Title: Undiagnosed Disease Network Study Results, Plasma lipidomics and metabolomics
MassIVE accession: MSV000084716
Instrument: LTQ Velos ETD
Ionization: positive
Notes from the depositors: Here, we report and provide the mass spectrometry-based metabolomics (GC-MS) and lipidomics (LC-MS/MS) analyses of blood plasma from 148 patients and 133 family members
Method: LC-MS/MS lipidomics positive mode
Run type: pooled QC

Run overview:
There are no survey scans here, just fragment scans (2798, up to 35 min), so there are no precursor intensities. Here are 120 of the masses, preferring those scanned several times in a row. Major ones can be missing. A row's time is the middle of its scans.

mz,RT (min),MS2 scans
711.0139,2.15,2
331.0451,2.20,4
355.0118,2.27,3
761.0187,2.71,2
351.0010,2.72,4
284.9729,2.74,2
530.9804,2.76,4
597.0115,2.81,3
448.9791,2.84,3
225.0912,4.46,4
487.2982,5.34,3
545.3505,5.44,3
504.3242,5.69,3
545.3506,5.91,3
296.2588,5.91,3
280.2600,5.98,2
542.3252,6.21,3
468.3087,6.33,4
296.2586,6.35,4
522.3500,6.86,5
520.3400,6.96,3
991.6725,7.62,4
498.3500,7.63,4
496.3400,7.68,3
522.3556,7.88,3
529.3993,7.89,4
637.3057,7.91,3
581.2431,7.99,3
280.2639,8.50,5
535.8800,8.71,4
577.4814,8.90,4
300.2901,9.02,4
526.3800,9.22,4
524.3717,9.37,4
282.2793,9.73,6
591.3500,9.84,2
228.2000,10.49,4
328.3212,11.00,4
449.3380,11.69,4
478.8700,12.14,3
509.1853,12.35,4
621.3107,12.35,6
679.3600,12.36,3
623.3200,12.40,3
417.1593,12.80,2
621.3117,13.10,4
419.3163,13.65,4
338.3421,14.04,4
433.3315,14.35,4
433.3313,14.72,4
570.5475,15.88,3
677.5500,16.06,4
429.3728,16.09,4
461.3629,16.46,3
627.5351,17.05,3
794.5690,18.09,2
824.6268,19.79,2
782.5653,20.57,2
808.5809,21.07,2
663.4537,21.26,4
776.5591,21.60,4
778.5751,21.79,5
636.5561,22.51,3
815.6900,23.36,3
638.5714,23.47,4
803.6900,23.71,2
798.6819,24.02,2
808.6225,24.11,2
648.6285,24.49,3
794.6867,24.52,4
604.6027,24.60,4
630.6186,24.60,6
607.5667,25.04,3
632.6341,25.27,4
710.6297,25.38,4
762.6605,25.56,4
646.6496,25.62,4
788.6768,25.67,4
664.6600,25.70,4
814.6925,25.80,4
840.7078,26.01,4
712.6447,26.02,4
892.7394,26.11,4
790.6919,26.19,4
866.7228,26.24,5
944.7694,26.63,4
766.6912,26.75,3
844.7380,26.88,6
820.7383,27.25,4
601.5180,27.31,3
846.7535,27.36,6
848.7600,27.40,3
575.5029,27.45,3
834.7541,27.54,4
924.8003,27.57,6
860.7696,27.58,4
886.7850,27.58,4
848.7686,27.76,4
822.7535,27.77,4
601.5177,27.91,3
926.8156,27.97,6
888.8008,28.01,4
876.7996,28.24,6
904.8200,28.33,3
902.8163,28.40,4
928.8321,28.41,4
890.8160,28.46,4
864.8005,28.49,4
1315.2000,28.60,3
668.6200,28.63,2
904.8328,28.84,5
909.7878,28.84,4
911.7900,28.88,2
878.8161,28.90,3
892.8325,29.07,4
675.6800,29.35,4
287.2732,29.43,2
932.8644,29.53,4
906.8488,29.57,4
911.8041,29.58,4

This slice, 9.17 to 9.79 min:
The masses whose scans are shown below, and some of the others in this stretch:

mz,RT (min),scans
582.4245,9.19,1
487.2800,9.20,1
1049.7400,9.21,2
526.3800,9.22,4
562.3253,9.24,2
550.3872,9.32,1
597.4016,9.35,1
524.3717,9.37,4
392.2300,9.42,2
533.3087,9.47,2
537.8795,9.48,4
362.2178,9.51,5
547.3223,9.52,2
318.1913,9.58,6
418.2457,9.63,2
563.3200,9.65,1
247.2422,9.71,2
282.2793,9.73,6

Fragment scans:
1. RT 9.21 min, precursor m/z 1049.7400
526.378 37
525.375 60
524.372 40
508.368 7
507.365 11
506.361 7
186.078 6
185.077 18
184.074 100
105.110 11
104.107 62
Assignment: Ion formula C52H109N2O14P2+; adduct and structure open. The selected precursor is its M+2 isotope peak.

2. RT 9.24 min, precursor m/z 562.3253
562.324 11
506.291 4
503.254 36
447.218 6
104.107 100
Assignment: A weak lead: LPC 18:0, C26H54NO7P, [M+K]+.
Peak assignments:
- 104.107: C5H14NO+
- 503.254: C23H45KO7P+ (loss of C3H9N)
- 562.324: C26H54KNO7P+ (precursor)

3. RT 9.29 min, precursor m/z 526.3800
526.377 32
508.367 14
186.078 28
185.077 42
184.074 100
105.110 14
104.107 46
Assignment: Tentative composition C26H55NO7P+. The selected precursor is its M+2 isotope peak.

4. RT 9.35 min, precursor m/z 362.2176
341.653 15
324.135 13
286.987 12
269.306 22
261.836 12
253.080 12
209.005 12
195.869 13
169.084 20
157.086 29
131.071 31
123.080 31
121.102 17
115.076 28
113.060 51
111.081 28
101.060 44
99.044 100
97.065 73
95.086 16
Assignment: Likely formula C17H28O7 ([M+NH4]+, ion C17H32NO7+).
Peak assignments:
- 95.086: C7H11+
- 97.065: C6H9O+
- 99.044: C5H7O2+
- 101.060: C5H9O2+
- 111.081: C7H11O+
- 113.060: C6H9O2+
- 115.076: C6H11O2+
- 121.102: C9H13+
- 123.080: C8H11O+
- 131.071: C6H11O3+
- 157.086: C8H13O3+

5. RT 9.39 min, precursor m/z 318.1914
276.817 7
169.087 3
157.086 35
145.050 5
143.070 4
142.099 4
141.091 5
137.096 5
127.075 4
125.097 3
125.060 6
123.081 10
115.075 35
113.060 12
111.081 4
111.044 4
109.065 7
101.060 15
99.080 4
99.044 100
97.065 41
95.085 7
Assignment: Likely formula C15H24O6 ([M+NH4]+, ion C15H28NO6+).
Structure candidates for C15H24O6 [M+NH4]+, most likely first:
- CC=COC1C(C2COC(C)(C)O2)OC2OC(C)(C)OC21 (0.11)
- none of these (0.89)
Peak assignments:
- 95.085: C7H11+
- 97.065: C6H9O+
- 99.044: C5H7O2+
- 99.080: C6H11O+
- 101.060: C5H9O2+
- 109.065: C7H9O+
- 111.081: C7H11O+
- 113.060: C6H9O2+
- 115.075: C6H11O2+
- 123.081: C8H11O+ (loss of C7H17NO5)
- 125.060: C7H9O2+ (loss of C8H19NO4)
- 137.096: C9H13O+ (loss of C6H15NO5)
- 141.091: C8H13O2+ (loss of C7H15NO4)
- 145.050: C6H9O4+ (loss of C9H19NO2)
- 157.086: C8H13O3+ (loss of C7H15NO3)

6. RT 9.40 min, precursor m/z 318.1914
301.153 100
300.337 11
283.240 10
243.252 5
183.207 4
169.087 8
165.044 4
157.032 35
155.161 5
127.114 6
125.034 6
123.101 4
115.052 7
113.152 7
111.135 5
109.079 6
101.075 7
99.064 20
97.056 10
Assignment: Tentative composition C15H28NO6+. A better scan would help confirm this.

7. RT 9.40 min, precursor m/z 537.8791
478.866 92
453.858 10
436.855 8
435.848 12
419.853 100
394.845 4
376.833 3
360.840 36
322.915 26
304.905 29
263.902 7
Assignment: Reads as inorganic or metal-containing ion.

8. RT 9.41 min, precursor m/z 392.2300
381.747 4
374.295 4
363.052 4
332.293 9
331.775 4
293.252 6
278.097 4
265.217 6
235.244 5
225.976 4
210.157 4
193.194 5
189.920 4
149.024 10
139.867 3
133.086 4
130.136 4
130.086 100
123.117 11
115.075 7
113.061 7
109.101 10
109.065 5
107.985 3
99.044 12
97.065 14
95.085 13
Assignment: Tentative composition C18H34NO8+. A better scan would help confirm this.
Peak assignments:
- 95.085: C7H11+
- 97.065: C6H9O+
- 99.044: C5H7O2+
- 109.065: C7H9O+
- 109.101: C8H13+
- 113.061: C6H9O2+
- 115.075: C6H11O2+
- 123.117: C9H15+
- 130.086: C6H12NO2+
- 133.086: C6H13O3+
- 149.024: C8H5O3+
- 193.194: C14H25+ (loss of C4H9NO8)
- 265.217: C17H29O2+ (loss of CH5NO6)

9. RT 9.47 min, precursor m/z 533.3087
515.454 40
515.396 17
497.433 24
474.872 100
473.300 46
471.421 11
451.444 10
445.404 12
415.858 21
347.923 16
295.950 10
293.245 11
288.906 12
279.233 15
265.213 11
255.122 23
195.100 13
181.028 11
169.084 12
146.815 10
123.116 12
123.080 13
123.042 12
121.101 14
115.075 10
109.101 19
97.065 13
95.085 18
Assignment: Tentative composition C28H46NaO8+. A better scan would help confirm this.

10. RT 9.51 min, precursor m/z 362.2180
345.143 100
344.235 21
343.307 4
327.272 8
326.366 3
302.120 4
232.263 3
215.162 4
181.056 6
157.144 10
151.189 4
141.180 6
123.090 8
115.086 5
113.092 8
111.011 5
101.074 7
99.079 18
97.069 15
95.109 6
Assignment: Tentative composition C17H32NO7+. A better scan would help confirm this.

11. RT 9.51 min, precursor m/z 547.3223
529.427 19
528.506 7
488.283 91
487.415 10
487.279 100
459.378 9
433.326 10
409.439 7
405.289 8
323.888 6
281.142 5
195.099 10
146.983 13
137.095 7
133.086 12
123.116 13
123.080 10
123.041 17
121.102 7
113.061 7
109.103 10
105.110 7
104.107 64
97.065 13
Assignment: Small ions: 133.086 C6H13O3+, 123.116 C9H15+, 121.102 C9H13+, 104.107 C5H14NO+, 97.065 C6H9O+. Possible markers: 104.107 (choline).

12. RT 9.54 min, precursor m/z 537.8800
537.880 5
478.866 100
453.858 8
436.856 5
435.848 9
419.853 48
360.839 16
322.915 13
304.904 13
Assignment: Reads as inorganic or metal-containing ion.

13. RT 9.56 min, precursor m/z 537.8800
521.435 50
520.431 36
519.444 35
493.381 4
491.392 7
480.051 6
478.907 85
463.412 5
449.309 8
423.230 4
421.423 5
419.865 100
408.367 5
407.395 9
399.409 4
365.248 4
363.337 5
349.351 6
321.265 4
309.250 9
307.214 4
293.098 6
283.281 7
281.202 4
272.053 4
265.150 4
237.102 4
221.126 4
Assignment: Reads as inorganic or metal-containing ion. A better scan would help confirm this.

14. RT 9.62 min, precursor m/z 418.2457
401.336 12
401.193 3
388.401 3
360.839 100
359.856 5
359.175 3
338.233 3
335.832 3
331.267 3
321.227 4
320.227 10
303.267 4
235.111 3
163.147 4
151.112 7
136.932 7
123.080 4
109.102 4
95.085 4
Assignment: Tentative composition C20H36NO8+. A better scan would help confirm this. Much of the strong signal is not assigned to this ion.

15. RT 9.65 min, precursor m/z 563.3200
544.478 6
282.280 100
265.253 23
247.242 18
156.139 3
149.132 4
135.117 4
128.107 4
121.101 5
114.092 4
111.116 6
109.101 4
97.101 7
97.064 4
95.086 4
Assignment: Small ions: 111.116 C8H15+, 97.101 C7H13+.

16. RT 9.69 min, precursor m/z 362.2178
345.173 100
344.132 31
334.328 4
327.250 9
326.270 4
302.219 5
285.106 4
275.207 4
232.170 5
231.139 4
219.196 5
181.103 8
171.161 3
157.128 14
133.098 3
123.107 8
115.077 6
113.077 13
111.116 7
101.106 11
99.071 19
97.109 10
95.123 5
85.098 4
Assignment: Ion formula C17H32NO7+; adduct and structure open. A better scan would help confirm this.

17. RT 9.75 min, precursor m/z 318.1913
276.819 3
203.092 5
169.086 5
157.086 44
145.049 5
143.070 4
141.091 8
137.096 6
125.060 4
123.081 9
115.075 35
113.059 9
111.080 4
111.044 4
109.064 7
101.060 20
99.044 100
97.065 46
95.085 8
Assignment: Likely formula C15H24O6 ([M+NH4]+, ion C15H28NO6+).
Structure candidates for C15H24O6 [M+NH4]+, most likely first:
- CC=COC1C(C2COC(C)(C)O2)OC2OC(C)(C)OC21 (0.11)
- none of these (0.89)
Peak assignments:
- 95.085: C7H11+
- 97.065: C6H9O+
- 99.044: C5H7O2+
- 101.060: C5H9O2+
- 109.064: C7H9O+
- 111.044: C6H7O2+
- 113.059: C6H9O2+
- 115.075: C6H11O2+
- 123.081: C8H11O+ (loss of C7H17NO5)
- 125.060: C7H9O2+ (loss of C8H19NO4)
- 137.096: C9H13O+ (loss of C6H15NO5)
- 141.091: C8H13O2+ (loss of C7H15NO4)
- 143.070: C7H11O3+ (loss of C8H17NO3)
- 145.049: C6H9O4+ (loss of C9H19NO2)
- 157.086: C8H13O3+ (loss of C7H15NO3)
- 169.086: C9H13O3+ (loss of C6H15NO3)
- 203.092: C9H15O5+ (loss of C6H13NO)

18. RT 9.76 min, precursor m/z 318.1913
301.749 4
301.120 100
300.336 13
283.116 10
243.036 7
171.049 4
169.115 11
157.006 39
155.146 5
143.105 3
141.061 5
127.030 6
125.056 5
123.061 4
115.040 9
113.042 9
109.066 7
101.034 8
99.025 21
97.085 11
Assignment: Ion formula C15H28NO6+; adduct and structure open. A better scan would help confirm this. Much of the strong signal is not assigned to this ion.

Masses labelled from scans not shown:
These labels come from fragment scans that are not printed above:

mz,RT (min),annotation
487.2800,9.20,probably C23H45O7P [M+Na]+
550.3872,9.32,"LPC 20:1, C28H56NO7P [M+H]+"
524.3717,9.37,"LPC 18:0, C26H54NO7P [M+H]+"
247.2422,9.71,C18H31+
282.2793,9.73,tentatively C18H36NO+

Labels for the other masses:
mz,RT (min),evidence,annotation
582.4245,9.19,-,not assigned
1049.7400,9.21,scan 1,perhaps an isotope peak of C52H109N2O14P2+
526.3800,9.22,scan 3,perhaps an isotope peak of C26H55NO7P+
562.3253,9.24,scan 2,"tentatively LPC 18:0, C26H54NO7P [M+K]+"
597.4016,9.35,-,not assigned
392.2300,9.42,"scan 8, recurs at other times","tentatively C18H34NO8+ (perhaps background, or a peak's tail)"
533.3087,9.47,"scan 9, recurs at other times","tentatively C28H46NaO8+ (perhaps background, or a peak's tail)"
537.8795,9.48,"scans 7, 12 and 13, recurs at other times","probably an inorganic or metal-containing ion (perhaps background, or a peak's tail)"
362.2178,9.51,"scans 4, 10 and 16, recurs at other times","probably C17H28O7 [M+NH4]+ (perhaps background, or a peak's tail)"
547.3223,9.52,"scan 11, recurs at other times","not assigned (perhaps background, or a peak's tail)"
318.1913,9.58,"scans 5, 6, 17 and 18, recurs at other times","probably C15H24O6 [M+NH4]+ (perhaps background, or a peak's tail)"
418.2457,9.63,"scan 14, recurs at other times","tentatively C20H36NO8+ (the spectrum may be mixed) (perhaps background, or a peak's tail)"
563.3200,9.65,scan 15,not assigned